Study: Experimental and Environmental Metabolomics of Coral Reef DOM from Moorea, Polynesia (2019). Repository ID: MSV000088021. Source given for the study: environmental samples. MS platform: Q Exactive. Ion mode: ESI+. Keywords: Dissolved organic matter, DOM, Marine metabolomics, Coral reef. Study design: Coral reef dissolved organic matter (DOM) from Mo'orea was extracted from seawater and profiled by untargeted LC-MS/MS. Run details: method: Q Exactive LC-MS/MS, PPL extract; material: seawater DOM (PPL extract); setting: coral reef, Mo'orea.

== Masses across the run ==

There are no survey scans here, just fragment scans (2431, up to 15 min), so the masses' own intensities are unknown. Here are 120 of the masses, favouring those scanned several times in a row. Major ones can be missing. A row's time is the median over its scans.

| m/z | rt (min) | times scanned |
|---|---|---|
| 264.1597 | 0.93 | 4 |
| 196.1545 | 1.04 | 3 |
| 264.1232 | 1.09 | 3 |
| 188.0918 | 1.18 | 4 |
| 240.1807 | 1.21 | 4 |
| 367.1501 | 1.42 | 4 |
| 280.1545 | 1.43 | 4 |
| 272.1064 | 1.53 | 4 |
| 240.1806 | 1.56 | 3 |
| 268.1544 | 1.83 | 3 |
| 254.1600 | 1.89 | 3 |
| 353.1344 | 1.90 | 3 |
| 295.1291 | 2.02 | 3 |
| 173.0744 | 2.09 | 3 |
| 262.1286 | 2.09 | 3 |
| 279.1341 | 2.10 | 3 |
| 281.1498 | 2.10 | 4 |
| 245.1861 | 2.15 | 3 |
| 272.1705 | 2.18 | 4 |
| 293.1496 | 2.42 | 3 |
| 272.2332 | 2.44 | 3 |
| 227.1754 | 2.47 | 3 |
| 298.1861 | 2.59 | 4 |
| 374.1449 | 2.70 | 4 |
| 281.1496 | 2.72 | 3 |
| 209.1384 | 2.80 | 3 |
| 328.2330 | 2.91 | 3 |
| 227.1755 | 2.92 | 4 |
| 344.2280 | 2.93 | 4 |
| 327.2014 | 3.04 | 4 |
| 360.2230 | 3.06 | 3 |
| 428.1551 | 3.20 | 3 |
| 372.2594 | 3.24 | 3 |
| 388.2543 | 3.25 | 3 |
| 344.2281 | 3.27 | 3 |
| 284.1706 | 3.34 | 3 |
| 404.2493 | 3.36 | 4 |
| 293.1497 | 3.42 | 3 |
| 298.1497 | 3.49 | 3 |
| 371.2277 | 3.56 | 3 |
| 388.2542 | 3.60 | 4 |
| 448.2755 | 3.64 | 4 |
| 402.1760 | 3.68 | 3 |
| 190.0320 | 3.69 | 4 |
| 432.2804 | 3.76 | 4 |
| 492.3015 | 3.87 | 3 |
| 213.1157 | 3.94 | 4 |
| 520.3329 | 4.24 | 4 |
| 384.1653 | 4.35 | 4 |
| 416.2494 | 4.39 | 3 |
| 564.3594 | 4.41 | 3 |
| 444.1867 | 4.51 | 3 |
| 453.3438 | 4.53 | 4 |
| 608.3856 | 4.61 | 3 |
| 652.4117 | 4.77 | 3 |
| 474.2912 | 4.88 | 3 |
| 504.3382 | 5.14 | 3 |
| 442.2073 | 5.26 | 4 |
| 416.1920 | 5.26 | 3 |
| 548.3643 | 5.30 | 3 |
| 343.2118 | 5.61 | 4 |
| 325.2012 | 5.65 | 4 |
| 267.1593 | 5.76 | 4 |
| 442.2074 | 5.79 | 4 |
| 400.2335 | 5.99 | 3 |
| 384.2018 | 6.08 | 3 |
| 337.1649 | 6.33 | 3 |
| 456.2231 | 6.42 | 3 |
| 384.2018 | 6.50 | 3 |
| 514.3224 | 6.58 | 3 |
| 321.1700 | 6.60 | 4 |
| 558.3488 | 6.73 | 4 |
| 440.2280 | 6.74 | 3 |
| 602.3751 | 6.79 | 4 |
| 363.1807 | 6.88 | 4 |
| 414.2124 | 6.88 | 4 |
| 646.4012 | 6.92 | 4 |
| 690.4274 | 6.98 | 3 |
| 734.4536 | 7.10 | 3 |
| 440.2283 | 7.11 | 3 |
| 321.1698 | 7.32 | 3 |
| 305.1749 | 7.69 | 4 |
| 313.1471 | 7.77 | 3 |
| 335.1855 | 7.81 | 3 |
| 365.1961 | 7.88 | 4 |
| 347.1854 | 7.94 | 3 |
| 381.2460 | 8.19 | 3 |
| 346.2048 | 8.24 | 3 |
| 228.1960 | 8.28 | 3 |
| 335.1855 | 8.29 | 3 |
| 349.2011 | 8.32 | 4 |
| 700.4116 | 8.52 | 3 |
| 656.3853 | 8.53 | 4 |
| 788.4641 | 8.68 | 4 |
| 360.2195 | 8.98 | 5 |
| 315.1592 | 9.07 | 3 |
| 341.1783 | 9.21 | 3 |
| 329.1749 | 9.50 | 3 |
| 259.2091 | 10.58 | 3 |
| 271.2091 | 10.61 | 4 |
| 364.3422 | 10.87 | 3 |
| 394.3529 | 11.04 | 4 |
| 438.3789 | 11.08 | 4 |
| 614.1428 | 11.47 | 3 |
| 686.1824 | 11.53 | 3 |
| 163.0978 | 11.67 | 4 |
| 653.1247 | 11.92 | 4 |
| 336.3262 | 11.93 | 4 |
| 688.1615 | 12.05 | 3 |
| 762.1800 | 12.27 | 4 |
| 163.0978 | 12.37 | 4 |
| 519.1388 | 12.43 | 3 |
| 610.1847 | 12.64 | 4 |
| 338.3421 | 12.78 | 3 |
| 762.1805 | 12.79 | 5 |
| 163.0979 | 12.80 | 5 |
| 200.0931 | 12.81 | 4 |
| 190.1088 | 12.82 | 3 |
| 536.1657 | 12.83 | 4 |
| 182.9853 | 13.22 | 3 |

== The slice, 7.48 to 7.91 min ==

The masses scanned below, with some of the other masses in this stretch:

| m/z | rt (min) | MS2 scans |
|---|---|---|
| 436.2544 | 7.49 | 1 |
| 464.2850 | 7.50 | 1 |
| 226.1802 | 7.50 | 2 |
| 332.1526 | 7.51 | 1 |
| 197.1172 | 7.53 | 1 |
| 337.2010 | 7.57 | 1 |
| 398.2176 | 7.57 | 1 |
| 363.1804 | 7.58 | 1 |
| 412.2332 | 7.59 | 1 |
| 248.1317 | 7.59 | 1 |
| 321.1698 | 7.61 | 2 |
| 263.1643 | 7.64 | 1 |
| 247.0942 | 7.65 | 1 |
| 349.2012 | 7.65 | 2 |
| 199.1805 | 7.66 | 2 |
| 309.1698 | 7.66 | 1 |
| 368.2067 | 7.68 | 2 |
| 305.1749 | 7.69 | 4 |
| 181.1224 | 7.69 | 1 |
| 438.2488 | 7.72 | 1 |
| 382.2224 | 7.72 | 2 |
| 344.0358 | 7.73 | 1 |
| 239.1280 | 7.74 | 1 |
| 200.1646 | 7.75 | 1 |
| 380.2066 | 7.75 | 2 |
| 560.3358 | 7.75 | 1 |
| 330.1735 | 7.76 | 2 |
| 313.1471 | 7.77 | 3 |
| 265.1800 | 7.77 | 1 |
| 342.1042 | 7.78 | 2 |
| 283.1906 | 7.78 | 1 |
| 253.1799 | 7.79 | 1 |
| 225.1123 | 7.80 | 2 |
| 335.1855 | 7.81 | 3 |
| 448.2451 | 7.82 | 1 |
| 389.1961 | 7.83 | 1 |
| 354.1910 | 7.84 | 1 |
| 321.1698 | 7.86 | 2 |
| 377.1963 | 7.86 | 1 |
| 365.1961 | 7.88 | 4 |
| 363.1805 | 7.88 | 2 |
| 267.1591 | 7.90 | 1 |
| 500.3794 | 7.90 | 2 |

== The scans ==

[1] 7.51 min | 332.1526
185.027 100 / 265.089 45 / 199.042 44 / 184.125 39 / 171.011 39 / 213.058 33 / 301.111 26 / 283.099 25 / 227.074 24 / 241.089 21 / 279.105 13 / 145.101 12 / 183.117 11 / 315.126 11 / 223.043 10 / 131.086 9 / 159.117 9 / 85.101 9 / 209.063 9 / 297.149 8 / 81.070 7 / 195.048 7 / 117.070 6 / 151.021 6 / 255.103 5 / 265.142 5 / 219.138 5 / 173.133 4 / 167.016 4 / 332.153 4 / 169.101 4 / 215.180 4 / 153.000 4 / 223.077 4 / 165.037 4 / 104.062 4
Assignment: Composition C15H26NO5S+; not identified further. Confidence 0.99.
Assigned peaks:
- m/z 81.070 C6H9+
- m/z 85.101 C6H13+
- m/z 117.070 C9H9+
- m/z 131.086 C10H11+
- m/z 145.101 C11H13+
- m/z 151.021 C8H7OS+
- m/z 159.117 C12H15+
- m/z 167.016 C8H7O2S+
- m/z 169.101 C13H13+
- m/z 171.011 C7H7O3S+
- m/z 173.133 C13H17+
- m/z 183.117 C14H15+
- m/z 184.125 C14H16+•
- m/z 185.027 C8H9O3S+
- m/z 199.042 C9H11O3S+
- m/z 213.058 C10H13O3S+
- m/z 219.138 C14H19O2+
- m/z 227.074 C11H15O3S+
- m/z 241.089 C12H17O3S+ (loss of C3H9NO2)
- m/z 265.089 C14H17O3S+
- m/z 279.105 C15H19O3S+ (loss of 2 H2O + NH3)
- m/z 283.099 C14H19O4S+
- m/z 301.111 C14H21O5S+ (loss of CH5N)
- m/z 315.126 C15H23O5S+ (loss of NH3)
- m/z 332.153 precursor

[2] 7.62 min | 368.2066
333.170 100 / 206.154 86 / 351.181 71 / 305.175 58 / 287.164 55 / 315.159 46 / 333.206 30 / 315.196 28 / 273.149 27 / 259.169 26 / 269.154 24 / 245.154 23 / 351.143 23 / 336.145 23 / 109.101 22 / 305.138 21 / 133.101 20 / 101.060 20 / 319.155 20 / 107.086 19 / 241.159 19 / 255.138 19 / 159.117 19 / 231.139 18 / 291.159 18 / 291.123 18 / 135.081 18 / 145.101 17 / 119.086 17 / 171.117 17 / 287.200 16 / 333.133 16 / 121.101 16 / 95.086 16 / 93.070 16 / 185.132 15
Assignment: Composition C19H30NO6+; not identified further. Confidence 1.00.
Assigned peaks:
- m/z 93.070 C7H9+
- m/z 95.086 C7H11+
- m/z 101.060 C5H9O2+
- m/z 107.086 C8H11+
- m/z 109.101 C8H13+
- m/z 119.086 C9H11+
- m/z 121.101 C9H13+
- m/z 133.101 C10H13+
- m/z 135.081 C9H11O+
- m/z 145.101 C11H13+
- m/z 159.117 C12H15+
- m/z 171.117 C13H15+
- m/z 185.132 C14H17+
- m/z 206.154 C13H20NO+
- m/z 231.139 C15H19O2+
- m/z 241.159 C17H21O+
- m/z 245.154 C16H21O2+
- m/z 255.138 C17H19O2+
- m/z 259.169 C17H23O2+
- m/z 269.154 C18H21O2+
- m/z 273.149 C17H21O3+
- m/z 287.164 C18H23O3+
- m/z 291.123 C16H19O5+
- m/z 291.159 C17H23O4+ (loss of C2H7NO2)
- m/z 305.138 C17H21O5+
- m/z 305.175 C18H25O4+ (loss of CH5NO2)
- m/z 315.159 C19H23O4+ (loss of 2 H2O + NH3)
- m/z 319.155 C18H23O5+
- m/z 333.170 C19H25O5+ (loss of H2O + NH3)
- m/z 351.181 C19H27O6+ (loss of NH3)

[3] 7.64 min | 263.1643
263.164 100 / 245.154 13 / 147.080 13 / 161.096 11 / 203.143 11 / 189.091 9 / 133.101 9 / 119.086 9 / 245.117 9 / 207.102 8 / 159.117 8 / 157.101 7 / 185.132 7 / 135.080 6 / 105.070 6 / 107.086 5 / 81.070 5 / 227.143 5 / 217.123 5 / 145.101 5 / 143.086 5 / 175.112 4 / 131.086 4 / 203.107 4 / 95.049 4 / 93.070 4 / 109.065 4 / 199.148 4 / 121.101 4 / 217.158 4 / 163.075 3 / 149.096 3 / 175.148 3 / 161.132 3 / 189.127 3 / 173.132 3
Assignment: Level 3: related to the [M+H]+ ion of Damsin, C=C1C(=O)OC2C1CCC(C)C1CCC(=O)C12C, with +CH2 (+14.0157 Da). That gives C16H22O3 ([M+H]+). Most simply one more CH2 (methylated form or homolog), position undetermined. The link is tentative.
Assigned peaks:
- m/z 81.070 C6H9+
- m/z 93.070 C7H9+
- m/z 105.070 C8H9+
- m/z 107.086 C8H11+
- m/z 109.065 C7H9O+
- m/z 119.086 C9H11+
- m/z 121.101 C9H13+
- m/z 131.086 C10H11+
- m/z 133.101 C10H13+
- m/z 135.080 C9H11O+
- m/z 143.086 C11H11+
- m/z 145.101 C11H13+
- m/z 147.080 C10H11O+
- m/z 149.096 C10H13O+
- m/z 157.101 C12H13+
- m/z 159.117 C12H15+
- m/z 161.096 C11H13O+
- m/z 161.132 C12H17+
- m/z 173.132 C13H17+ (loss of C3H6O3)
- m/z 175.112 C12H15O+ (loss of C4H8O2)
- m/z 175.148 C13H19+ (loss of C3H4O3)
- m/z 185.132 C14H17+ (loss of C2H6O3)
- m/z 189.091 C12H13O2+ (loss of C4H10O)
- m/z 189.127 C13H17O+ (loss of C3H6O2)
- m/z 199.148 C15H19+ (loss of CH2O2 + H2O)
- m/z 203.107 C13H15O2+ (loss of C3H8O)
- m/z 203.143 C14H19O+ (loss of C2H4O2)
- m/z 217.158 C15H21O+ (loss of CH2O2)
- m/z 227.143 C16H19O+ (loss of 2 H2O)
- m/z 245.154 C16H21O2+ (loss of H2O)
- m/z 263.164 precursor

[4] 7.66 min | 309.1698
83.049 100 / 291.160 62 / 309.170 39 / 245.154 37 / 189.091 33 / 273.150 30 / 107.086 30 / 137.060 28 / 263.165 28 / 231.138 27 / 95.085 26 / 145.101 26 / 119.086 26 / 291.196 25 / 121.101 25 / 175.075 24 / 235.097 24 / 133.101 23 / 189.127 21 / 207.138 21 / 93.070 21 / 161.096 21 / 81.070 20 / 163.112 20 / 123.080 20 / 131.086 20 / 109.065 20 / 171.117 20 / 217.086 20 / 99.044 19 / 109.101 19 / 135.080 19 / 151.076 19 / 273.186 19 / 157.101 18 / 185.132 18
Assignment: Composition C17H25O5+; not identified further. Confidence 0.99.
Assigned peaks:
- m/z 81.070 C6H9+
- m/z 83.049 C5H7O+
- m/z 93.070 C7H9+
- m/z 95.085 C7H11+
- m/z 99.044 C5H7O2+
- m/z 107.086 C8H11+
- m/z 109.065 C7H9O+
- m/z 109.101 C8H13+
- m/z 119.086 C9H11+
- m/z 121.101 C9H13+
- m/z 123.080 C8H11O+
- m/z 131.086 C10H11+
- m/z 133.101 C10H13+
- m/z 135.080 C9H11O+
- m/z 137.060 C8H9O2+
- m/z 145.101 C11H13+
- m/z 151.076 C9H11O2+
- m/z 157.101 C12H13+
- m/z 161.096 C11H13O+
- m/z 163.112 C11H15O+
- m/z 171.117 C13H15+
- m/z 175.075 C11H11O2+
- m/z 185.132 C14H17+
- m/z 189.091 C12H13O2+
- m/z 189.127 C13H17O+
- m/z 207.138 C13H19O2+
- m/z 231.138 C15H19O2+ (loss of C2H6O3)
- m/z 235.097 C13H15O4+ (loss of C4H10O)
- m/z 245.154 C16H21O2+ (loss of CH2O2 + H2O)
- m/z 263.165 C16H23O3+ (loss of CH2O2)
- m/z 273.150 C17H21O3+ (loss of 2 H2O)
- m/z 291.160 C17H23O4+ (loss of H2O)
- m/z 309.170 precursor

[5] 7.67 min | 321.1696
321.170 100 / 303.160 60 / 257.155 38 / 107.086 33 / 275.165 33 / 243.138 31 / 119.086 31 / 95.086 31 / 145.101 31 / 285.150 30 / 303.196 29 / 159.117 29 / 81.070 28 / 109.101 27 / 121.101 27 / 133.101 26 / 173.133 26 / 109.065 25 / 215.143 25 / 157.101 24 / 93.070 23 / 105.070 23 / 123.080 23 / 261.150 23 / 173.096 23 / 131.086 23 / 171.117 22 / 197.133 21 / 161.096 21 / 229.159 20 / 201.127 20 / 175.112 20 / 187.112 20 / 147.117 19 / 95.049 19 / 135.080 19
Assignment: Ion C18H25O5+, likely [M+H]+ of C18H24O5; structure open. Confidence 0.91.
Assigned peaks:
- m/z 81.070 C6H9+
- m/z 93.070 C7H9+
- m/z 95.049 C6H7O+
- m/z 95.086 C7H11+
- m/z 105.070 C8H9+
- m/z 107.086 C8H11+
- m/z 109.065 C7H9O+
- m/z 109.101 C8H13+
- m/z 119.086 C9H11+
- m/z 121.101 C9H13+
- m/z 123.080 C8H11O+
- m/z 131.086 C10H11+
- m/z 133.101 C10H13+
- m/z 135.080 C9H11O+
- m/z 145.101 C11H13+
- m/z 147.117 C11H15+
- m/z 157.101 C12H13+
- m/z 159.117 C12H15+
- m/z 161.096 C11H13O+
- m/z 171.117 C13H15+
- m/z 173.096 C12H13O+
- m/z 173.133 C13H17+
- m/z 175.112 C12H15O+
- m/z 187.112 C13H15O+
- m/z 197.133 C15H17+
- m/z 201.127 C14H17O+
- m/z 215.143 C15H19O+
- m/z 229.159 C16H21O+ (loss of C2H4O4)
- m/z 243.138 C16H19O2+ (loss of C2H6O3)
- m/z 257.155 C17H21O2+ (loss of CH2O2 + H2O)
- m/z 275.165 C17H23O3+ (loss of CH2O2)
- m/z 285.150 C18H21O3+ (loss of 2 H2O)
- m/z 303.160 C18H23O4+ (loss of H2O)
- m/z 321.170 precursor

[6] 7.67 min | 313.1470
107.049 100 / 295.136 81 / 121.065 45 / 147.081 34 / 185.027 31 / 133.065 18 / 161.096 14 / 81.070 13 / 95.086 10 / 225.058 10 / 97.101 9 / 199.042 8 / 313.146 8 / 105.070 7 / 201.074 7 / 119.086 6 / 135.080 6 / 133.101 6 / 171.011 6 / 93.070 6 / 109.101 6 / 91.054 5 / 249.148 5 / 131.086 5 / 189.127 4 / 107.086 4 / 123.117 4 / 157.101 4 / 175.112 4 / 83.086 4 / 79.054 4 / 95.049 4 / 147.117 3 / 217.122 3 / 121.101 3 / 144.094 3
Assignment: Composition C16H25O4S+; not identified further. Confidence 0.98.
Assigned peaks:
- m/z 81.070 C6H9+
- m/z 91.054 C7H7+
- m/z 93.070 C7H9+
- m/z 95.086 C7H11+
- m/z 97.101 C7H13+
- m/z 105.070 C8H9+
- m/z 107.049 C7H7O+
- m/z 107.086 C8H11+
- m/z 109.101 C8H13+
- m/z 119.086 C9H11+
- m/z 121.065 C8H9O+
- m/z 123.117 C9H15+
- m/z 131.086 C10H11+
- m/z 133.065 C9H9O+
- m/z 133.101 C10H13+
- m/z 135.080 C9H11O+
- m/z 147.081 C10H11O+
- m/z 161.096 C11H13O+
- m/z 171.011 C7H7O3S+
- m/z 185.027 C8H9O3S+
- m/z 189.127 C13H17O+
- m/z 199.042 C9H11O3S+
- m/z 201.074 C13H13S+
- m/z 225.058 C11H13O3S+ (loss of C5H12O)
- m/z 249.148 C15H21O3+ (loss of CH4OS)
- m/z 295.136 C16H23O3S+ (loss of H2O)
- m/z 313.146 precursor

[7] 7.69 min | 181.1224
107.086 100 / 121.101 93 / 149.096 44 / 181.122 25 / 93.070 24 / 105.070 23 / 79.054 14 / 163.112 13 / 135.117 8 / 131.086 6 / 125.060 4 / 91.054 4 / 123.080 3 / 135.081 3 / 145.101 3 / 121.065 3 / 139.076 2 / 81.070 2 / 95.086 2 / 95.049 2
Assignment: Composition C11H17O2+; not identified further. Confidence 1.00.
Assigned peaks:
- m/z 79.054 C6H7+
- m/z 93.070 C7H9+ (loss of C4H8O2)
- m/z 105.070 C8H9+ (loss of C3H8O2)
- m/z 107.086 C8H11+ (loss of C3H6O2)
- m/z 121.101 C9H13+ (loss of C2H4O2)
- m/z 125.060 C7H9O2+ (loss of C4H8)
- m/z 131.086 C10H11+
- m/z 135.117 C10H15+ (loss of CH2O2)
- m/z 149.096 C10H13O+ (loss of CH4O)
- m/z 163.112 C11H15O+ (loss of H2O)
- m/z 181.122 precursor

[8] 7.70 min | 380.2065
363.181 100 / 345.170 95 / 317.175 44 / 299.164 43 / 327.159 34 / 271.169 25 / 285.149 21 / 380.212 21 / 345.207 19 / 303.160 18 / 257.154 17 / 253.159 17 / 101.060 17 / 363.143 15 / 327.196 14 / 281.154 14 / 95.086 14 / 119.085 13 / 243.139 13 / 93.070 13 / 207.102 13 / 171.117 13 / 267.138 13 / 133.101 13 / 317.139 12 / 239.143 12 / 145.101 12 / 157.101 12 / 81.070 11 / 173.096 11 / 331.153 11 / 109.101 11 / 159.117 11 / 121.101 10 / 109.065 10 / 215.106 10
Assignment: Ion C20H30NO6+, likely [M+NH4]+ of C20H26O6; structure open. Confidence 0.97.
Assigned peaks:
- m/z 81.070 C6H9+
- m/z 93.070 C7H9+
- m/z 95.086 C7H11+
- m/z 101.060 C5H9O2+
- m/z 109.065 C7H9O+
- m/z 109.101 C8H13+
- m/z 119.085 C9H11+
- m/z 121.101 C9H13+
- m/z 133.101 C10H13+
- m/z 145.101 C11H13+
- m/z 157.101 C12H13+
- m/z 159.117 C12H15+
- m/z 171.117 C13H15+
- m/z 173.096 C12H13O+
- m/z 207.102 C12H15O3+
- m/z 215.106 C14H15O2+
- m/z 239.143 C17H19O+
- m/z 253.159 C18H21O+
- m/z 257.154 C17H21O2+
- m/z 267.138 C18H19O2+
- m/z 271.169 C18H23O2+
- m/z 281.154 C19H21O2+
- m/z 285.149 C18H21O3+
- m/z 299.164 C19H23O3+
- m/z 303.160 C18H23O4+ (loss of C2H7NO2)
- m/z 317.139 C18H21O5+
- m/z 317.175 C19H25O4+ (loss of CH5NO2)
- m/z 327.159 C20H23O4+ (loss of 2 H2O + NH3)
- m/z 345.170 C20H25O5+ (loss of H2O + NH3)
- m/z 363.181 C20H27O6+ (loss of NH3)

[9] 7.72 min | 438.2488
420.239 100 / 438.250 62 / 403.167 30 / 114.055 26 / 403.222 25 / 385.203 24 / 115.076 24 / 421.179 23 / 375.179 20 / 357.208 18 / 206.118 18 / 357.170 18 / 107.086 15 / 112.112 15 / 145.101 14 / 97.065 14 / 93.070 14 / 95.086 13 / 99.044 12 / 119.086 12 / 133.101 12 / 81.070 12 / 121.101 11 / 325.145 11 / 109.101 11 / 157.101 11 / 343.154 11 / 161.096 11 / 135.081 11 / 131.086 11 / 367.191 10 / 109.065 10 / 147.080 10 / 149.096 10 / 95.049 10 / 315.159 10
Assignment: Ion formula probably C23H36NO7+. Confidence 0.80.
Assigned peaks:
- m/z 81.070 C6H9+
- m/z 93.070 C7H9+
- m/z 95.049 C6H7O+
- m/z 95.086 C7H11+
- m/z 97.065 C6H9O+
- m/z 99.044 C5H7O2+
- m/z 107.086 C8H11+
- m/z 109.065 C7H9O+
- m/z 109.101 C8H13+
- m/z 112.112 C7H14N+
- m/z 114.055 C5H8NO2+
- m/z 115.076 C6H11O2+
- m/z 119.086 C9H11+
- m/z 121.101 C9H13+
- m/z 131.086 C10H11+
- m/z 133.101 C10H13+
- m/z 135.081 C9H11O+
- m/z 145.101 C11H13+
- m/z 147.080 C10H11O+
- m/z 149.096 C10H13O+
- m/z 157.101 C12H13+
- m/z 161.096 C11H13O+
- m/z 206.118 C12H16NO2+
- m/z 343.154 C20H23O5+
- m/z 357.170 C21H25O5+
- m/z 367.191 C23H27O4+
- m/z 420.239 C23H34NO6+ (loss of H2O)
- m/z 438.250 precursor

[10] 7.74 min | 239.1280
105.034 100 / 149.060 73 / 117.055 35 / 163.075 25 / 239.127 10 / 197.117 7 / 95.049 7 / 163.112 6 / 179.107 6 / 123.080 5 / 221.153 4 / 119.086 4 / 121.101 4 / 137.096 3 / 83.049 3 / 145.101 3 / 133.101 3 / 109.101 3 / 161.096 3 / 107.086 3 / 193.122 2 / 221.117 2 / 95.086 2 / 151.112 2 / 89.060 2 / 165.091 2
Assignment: Ion C13H19O4+, likely [M+H]+ of C13H18O4; structure open. Confidence 0.99.
Assigned peaks:
- m/z 95.049 C6H7O+
- m/z 105.034 C7H5O+
- m/z 117.055 C5H9O3+
- m/z 123.080 C8H11O+
- m/z 149.060 C9H9O2+ (loss of C4H10O2)
- m/z 163.075 C10H11O2+ (loss of C3H8O2)
- m/z 163.112 C11H15O+ (loss of C2H4O3)
- m/z 179.107 C11H15O2+ (loss of C2H4O2)
- m/z 197.117 C11H17O3+ (loss of C2H2O)
- m/z 239.127 precursor

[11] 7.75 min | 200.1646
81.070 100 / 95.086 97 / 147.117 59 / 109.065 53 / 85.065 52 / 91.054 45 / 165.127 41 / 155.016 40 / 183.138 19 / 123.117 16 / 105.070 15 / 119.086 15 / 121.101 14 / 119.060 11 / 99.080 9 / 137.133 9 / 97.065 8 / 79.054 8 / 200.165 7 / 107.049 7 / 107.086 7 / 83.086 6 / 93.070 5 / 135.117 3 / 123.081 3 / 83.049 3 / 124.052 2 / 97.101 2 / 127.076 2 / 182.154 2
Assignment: Composition C11H22NO2+; not identified further. Confidence 0.96.
Assigned peaks:
- m/z 79.054 C6H7+
- m/z 81.070 C6H9+
- m/z 83.086 C6H11+
- m/z 85.065 C5H9O+
- m/z 91.054 C7H7+
- m/z 93.070 C7H9+
- m/z 95.086 C7H11+
- m/z 97.065 C6H9O+
- m/z 99.080 C6H11O+
- m/z 105.070 C8H9+
- m/z 107.049 C7H7O+
- m/z 107.086 C8H11+
- m/z 109.065 C7H9O+
- m/z 119.086 C9H11+
- m/z 121.101 C9H13+
- m/z 123.117 C9H15+ (loss of C2H7NO2)
- m/z 137.133 C10H17+ (loss of CH5NO2)
- m/z 147.117 C11H15+ (loss of 2 H2O + NH3)
- m/z 165.127 C11H17O+ (loss of H2O + NH3)
- m/z 183.138 C11H19O2+ (loss of NH3)
- m/z 200.165 precursor

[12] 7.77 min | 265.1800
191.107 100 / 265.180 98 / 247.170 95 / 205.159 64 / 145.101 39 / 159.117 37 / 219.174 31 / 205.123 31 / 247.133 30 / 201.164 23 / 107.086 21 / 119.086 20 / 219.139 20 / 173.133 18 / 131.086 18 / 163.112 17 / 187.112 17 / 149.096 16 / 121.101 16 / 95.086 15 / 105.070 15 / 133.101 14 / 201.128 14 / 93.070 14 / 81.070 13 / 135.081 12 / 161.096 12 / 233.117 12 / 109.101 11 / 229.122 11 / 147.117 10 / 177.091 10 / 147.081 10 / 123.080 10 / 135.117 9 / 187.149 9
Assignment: Composition C16H25O3+; not identified further. Confidence 1.00.
Assigned peaks:
- m/z 81.070 C6H9+
- m/z 93.070 C7H9+
- m/z 95.086 C7H11+
- m/z 105.070 C8H9+
- m/z 107.086 C8H11+
- m/z 109.101 C8H13+
- m/z 119.086 C9H11+
- m/z 121.101 C9H13+
- m/z 123.080 C8H11O+
- m/z 131.086 C10H11+
- m/z 133.101 C10H13+
- m/z 135.081 C9H11O+
- m/z 135.117 C10H15+
- m/z 145.101 C11H13+
- m/z 147.081 C10H11O+
- m/z 147.117 C11H15+
- m/z 149.096 C10H13O+
- m/z 159.117 C12H15+
- m/z 161.096 C11H13O+
- m/z 163.112 C11H15O+
- m/z 173.133 C13H17+ (loss of C3H8O3)
- m/z 177.091 C11H13O2+ (loss of C5H12O)
- m/z 187.112 C13H15O+
- m/z 187.149 C14H19+ (loss of C2H6O3)
- m/z 191.107 C12H15O2+ (loss of C4H10O)
- m/z 201.128 C14H17O+
- m/z 201.164 C15H21+ (loss of CH2O2 + H2O)
- m/z 205.123 C13H17O2+ (loss of C3H8O)
- m/z 205.159 C14H21O+ (loss of C2H4O2)
- m/z 219.139 C14H19O2+ (loss of C2H6O)
- m/z 219.174 C15H23O+ (loss of CH2O2)
- m/z 247.170 C16H23O2+ (loss of H2O)
- m/z 265.180 precursor

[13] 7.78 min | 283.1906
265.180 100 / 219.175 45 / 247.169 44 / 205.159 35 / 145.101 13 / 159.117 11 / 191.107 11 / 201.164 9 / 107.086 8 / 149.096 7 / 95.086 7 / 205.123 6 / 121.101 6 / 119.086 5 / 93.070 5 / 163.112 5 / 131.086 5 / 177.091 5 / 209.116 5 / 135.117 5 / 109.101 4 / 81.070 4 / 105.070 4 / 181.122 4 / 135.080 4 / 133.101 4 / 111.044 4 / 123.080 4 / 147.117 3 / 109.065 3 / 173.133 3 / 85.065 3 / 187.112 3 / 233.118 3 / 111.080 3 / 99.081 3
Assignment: Ion C16H27O4+, likely [M+H]+ of C16H26O4; structure open. Confidence 0.98.
Assigned peaks:
- m/z 81.070 C6H9+
- m/z 93.070 C7H9+
- m/z 95.086 C7H11+
- m/z 105.070 C8H9+
- m/z 107.086 C8H11+
- m/z 109.101 C8H13+
- m/z 119.086 C9H11+
- m/z 121.101 C9H13+
- m/z 131.086 C10H11+
- m/z 135.080 C9H11O+
- m/z 135.117 C10H15+
- m/z 145.101 C11H13+
- m/z 149.096 C10H13O+
- m/z 163.112 C11H15O+
- m/z 181.122 C11H17O2+
- m/z 201.164 C15H21+
- m/z 205.123 C13H17O2+
- m/z 205.159 C14H21O+ (loss of C2H6O3)
- m/z 219.175 C15H23O+ (loss of CH2O2 + H2O)
- m/z 247.169 C16H23O2+ (loss of 2 H2O)
- m/z 265.180 C16H25O3+ (loss of H2O)

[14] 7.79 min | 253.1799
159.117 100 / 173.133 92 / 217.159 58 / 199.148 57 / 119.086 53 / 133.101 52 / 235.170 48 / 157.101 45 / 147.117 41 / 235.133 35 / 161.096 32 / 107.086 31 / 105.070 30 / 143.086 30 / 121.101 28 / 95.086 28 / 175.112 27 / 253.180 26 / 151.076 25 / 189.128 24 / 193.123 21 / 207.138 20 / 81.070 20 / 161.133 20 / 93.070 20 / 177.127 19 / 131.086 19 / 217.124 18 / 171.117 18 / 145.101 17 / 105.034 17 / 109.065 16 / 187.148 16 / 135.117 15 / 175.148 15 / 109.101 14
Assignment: Ion C15H25O3+, likely [M+H]+ of C15H24O3; structure open. Confidence 0.84.
Assigned peaks:
- m/z 81.070 C6H9+
- m/z 93.070 C7H9+
- m/z 95.086 C7H11+
- m/z 105.034 C7H5O+
- m/z 105.070 C8H9+
- m/z 107.086 C8H11+
- m/z 109.065 C7H9O+
- m/z 109.101 C8H13+
- m/z 119.086 C9H11+
- m/z 121.101 C9H13+
- m/z 131.086 C10H11+
- m/z 133.101 C10H13+
- m/z 135.117 C10H15+
- m/z 147.117 C11H15+
- m/z 151.076 C9H11O2+
- m/z 157.101 C12H13+
- m/z 159.117 C12H15+
- m/z 161.133 C12H17+ (loss of C3H8O3)
- m/z 171.117 C13H15+
- m/z 173.133 C13H17+
- m/z 175.112 C12H15O+
- m/z 175.148 C13H19+ (loss of C2H6O3)
- m/z 177.127 C12H17O+ (loss of C3H8O2)
- m/z 187.148 C14H19+
- m/z 189.128 C13H17O+
- m/z 193.123 C12H17O2+ (loss of C3H8O)
- m/z 199.148 C15H19+ (loss of 3 H2O)
- m/z 207.138 C13H19O2+ (loss of C2H6O)
- m/z 217.159 C15H21O+ (loss of 2 H2O)
- m/z 235.170 C15H23O2+ (loss of H2O)
- m/z 253.180 precursor

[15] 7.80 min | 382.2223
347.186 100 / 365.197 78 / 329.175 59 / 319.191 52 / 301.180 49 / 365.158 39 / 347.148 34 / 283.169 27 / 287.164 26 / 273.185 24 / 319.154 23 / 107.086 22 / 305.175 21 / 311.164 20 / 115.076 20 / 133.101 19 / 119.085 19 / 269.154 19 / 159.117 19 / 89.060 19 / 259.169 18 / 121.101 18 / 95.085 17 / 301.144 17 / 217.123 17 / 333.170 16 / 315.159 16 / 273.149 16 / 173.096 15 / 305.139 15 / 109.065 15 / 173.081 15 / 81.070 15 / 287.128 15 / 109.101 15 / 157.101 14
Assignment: Ion C20H32NO6+, likely [M+NH4]+ of C20H28O6; structure open. Confidence 0.98.
Assigned peaks:
- m/z 81.070 C6H9+
- m/z 89.060 C4H9O2+
- m/z 95.085 C7H11+
- m/z 107.086 C8H11+
- m/z 109.065 C7H9O+
- m/z 109.101 C8H13+
- m/z 115.076 C6H11O2+
- m/z 119.085 C9H11+
- m/z 121.101 C9H13+
- m/z 133.101 C10H13+
- m/z 157.101 C12H13+
- m/z 159.117 C12H15+
- m/z 173.081 C8H13O4+
- m/z 173.096 C12H13O+
- m/z 217.123 C14H17O2+
- m/z 259.169 C17H23O2+
- m/z 269.154 C18H21O2+
- m/z 273.149 C17H21O3+
- m/z 273.185 C18H25O2+
- m/z 283.169 C19H23O2+
- m/z 287.128 C17H19O4+
- m/z 287.164 C18H23O3+
- m/z 301.144 C18H21O4+
- m/z 301.180 C19H25O3+
- m/z 305.139 C17H21O5+
- m/z 305.175 C18H25O4+ (loss of C2H7NO2)
- m/z 311.164 C20H23O3+
- m/z 315.159 C19H23O4+
- m/z 319.154 C18H23O5+
- m/z 319.191 C19H27O4+ (loss of CH5NO2)
- m/z 329.175 C20H25O4+ (loss of 2 H2O + NH3)
- m/z 333.170 C19H25O5+
- m/z 347.186 C20H27O5+ (loss of H2O + NH3)
- m/z 365.197 C20H29O6+ (loss of NH3)

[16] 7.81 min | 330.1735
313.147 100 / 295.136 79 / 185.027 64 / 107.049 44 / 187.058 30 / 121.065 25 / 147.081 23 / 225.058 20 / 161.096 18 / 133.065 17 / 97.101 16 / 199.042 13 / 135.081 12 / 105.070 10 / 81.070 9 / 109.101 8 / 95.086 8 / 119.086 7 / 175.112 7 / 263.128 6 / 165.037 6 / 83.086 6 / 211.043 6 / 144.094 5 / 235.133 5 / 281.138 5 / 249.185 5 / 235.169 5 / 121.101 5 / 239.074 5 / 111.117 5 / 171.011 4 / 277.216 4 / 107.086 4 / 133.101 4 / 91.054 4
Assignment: Composition C16H28NO4S+; not identified further. Confidence 1.00.
Assigned peaks:
- m/z 81.070 C6H9+
- m/z 83.086 C6H11+
- m/z 91.054 C7H7+
- m/z 95.086 C7H11+
- m/z 97.101 C7H13+
- m/z 105.070 C8H9+
- m/z 107.049 C7H7O+
- m/z 107.086 C8H11+
- m/z 109.101 C8H13+
- m/z 111.117 C8H15+
- m/z 119.086 C9H11+
- m/z 121.065 C8H9O+
- m/z 121.101 C9H13+
- m/z 133.065 C9H9O+
- m/z 133.101 C10H13+
- m/z 135.081 C9H11O+
- m/z 147.081 C10H11O+
- m/z 161.096 C11H13O+
- m/z 165.037 C9H9OS+
- m/z 171.011 C7H7O3S+
- m/z 175.112 C12H15O+
- m/z 185.027 C8H9O3S+
- m/z 199.042 C9H11O3S+
- m/z 235.133 C14H19O3+
- m/z 235.169 C15H23O2+ (loss of CH5NO2S)
- m/z 249.185 C16H25O2+ (loss of H3NO2S)
- m/z 295.136 C16H23O3S+ (loss of H2O + NH3)
- m/z 313.147 C16H25O4S+ (loss of NH3)

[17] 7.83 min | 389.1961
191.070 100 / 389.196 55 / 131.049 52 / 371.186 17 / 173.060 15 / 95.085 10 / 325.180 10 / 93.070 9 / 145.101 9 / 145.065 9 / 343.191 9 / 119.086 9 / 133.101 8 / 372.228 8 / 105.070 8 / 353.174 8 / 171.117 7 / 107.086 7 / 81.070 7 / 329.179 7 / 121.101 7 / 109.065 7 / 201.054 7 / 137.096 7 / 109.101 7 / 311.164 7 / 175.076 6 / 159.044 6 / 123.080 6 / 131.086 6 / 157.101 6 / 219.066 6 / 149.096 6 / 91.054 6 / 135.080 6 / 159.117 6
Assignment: Composition C22H29O6+; not identified further. Confidence 1.00.
Assigned peaks:
- m/z 81.070 C6H9+
- m/z 91.054 C7H7+
- m/z 93.070 C7H9+
- m/z 95.085 C7H11+
- m/z 105.070 C8H9+
- m/z 107.086 C8H11+
- m/z 109.065 C7H9O+
- m/z 109.101 C8H13+
- m/z 119.086 C9H11+
- m/z 121.101 C9H13+
- m/z 123.080 C8H11O+
- m/z 131.049 C9H7O+
- m/z 131.086 C10H11+
- m/z 133.101 C10H13+
- m/z 135.080 C9H11O+
- m/z 137.096 C9H13O+
- m/z 145.065 C10H9O+
- m/z 145.101 C11H13+
- m/z 149.096 C10H13O+
- m/z 157.101 C12H13+
- m/z 159.044 C10H7O2+
- m/z 159.117 C12H15+
- m/z 171.117 C13H15+
- m/z 173.060 C11H9O2+
- m/z 175.076 C11H11O2+
- m/z 191.070 C11H11O3+
- m/z 201.054 C12H9O3+
- m/z 219.066 C12H11O4+
- m/z 311.164 C20H23O3+ (loss of C2H6O3)
- m/z 325.180 C21H25O3+ (loss of CH2O2 + H2O)
- m/z 343.191 C21H27O4+ (loss of CH2O2)
- m/z 353.174 C22H25O4+ (loss of 2 H2O)
- m/z 371.186 C22H27O5+ (loss of H2O)
- m/z 389.196 precursor

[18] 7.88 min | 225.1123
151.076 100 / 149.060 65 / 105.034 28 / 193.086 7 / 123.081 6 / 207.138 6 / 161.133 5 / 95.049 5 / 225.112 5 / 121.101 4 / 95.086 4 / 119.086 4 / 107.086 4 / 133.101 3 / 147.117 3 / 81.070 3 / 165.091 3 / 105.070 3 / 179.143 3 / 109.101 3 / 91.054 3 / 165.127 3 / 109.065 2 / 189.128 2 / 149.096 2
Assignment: Composition C12H17O4+; not identified further. Confidence 1.00.
Assigned peaks:
- m/z 95.049 C6H7O+
- m/z 95.086 C7H11+
- m/z 105.034 C7H5O+
- m/z 121.101 C9H13+
- m/z 123.081 C8H11O+
- m/z 149.060 C9H9O2+ (loss of C3H8O2)
- m/z 151.076 C9H11O2+ (loss of C3H6O2)
- m/z 193.086 C11H13O3+ (loss of CH4O)
- m/z 225.112 precursor

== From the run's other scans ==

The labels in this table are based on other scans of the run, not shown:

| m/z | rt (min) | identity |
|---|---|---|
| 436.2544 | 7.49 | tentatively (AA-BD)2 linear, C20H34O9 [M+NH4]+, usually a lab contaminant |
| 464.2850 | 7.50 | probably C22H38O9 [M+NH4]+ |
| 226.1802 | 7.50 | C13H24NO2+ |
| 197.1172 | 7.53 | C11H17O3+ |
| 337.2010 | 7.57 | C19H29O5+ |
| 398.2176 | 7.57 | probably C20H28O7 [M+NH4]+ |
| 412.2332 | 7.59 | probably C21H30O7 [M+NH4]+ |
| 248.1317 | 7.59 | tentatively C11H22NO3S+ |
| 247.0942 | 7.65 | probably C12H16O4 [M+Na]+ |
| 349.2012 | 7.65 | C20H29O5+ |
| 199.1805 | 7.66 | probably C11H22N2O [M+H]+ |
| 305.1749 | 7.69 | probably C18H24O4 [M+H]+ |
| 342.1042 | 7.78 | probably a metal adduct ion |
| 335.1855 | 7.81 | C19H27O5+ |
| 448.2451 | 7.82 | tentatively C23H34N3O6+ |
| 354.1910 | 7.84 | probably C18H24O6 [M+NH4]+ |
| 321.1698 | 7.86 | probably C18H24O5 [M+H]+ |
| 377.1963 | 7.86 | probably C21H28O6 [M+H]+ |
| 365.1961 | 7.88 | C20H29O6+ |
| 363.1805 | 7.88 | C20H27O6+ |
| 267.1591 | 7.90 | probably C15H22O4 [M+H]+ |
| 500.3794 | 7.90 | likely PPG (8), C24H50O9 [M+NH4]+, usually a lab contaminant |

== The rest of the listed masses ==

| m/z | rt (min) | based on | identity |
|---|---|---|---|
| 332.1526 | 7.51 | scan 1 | C15H26NO5S+ |
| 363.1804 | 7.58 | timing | probably [M+H-H2O]+ of the molecule that gives 398.2176 (C20H28O7) |
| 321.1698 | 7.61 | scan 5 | probably C18H24O5 [M+H]+ |
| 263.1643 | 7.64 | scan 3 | probably C16H22O3 [M+H]+ |
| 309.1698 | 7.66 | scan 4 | C17H25O5+ |
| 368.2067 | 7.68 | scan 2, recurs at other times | C19H30NO6+ (perhaps background, or a peak's tail) |
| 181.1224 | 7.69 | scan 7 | C11H17O2+ |
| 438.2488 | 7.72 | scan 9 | tentatively C23H36NO7+ |
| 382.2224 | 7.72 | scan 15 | probably C20H28O6 [M+NH4]+ |
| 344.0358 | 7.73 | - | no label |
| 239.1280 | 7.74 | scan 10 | probably C13H18O4 [M+H]+ |
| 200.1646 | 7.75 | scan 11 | C11H22NO2+ |
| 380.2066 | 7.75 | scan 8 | probably C20H26O6 [M+NH4]+ |
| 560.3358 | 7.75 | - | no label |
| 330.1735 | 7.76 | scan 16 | C16H28NO4S+ |
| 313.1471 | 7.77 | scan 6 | C16H25O4S+ |
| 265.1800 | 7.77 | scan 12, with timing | probably [M+H-H2O]+ of the molecule that gives 283.1906 (C16H26O4) |
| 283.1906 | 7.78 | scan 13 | probably C16H26O4 [M+H]+ |
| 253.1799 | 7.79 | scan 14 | probably C15H24O3 [M+H]+ |
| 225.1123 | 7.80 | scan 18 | C12H17O4+ |
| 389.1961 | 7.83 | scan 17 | C22H29O6+ |

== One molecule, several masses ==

- At 7.57 min, 2 masses probably come from one molecule, C20H28O7: 398.2176 [M+NH4]+ and 363.1804 [M+H-H2O]+.
- At 7.78 min, 2 masses probably come from one molecule, C16H26O4: 283.1906 [M+H]+ and 265.1800 [M+H-H2O]+.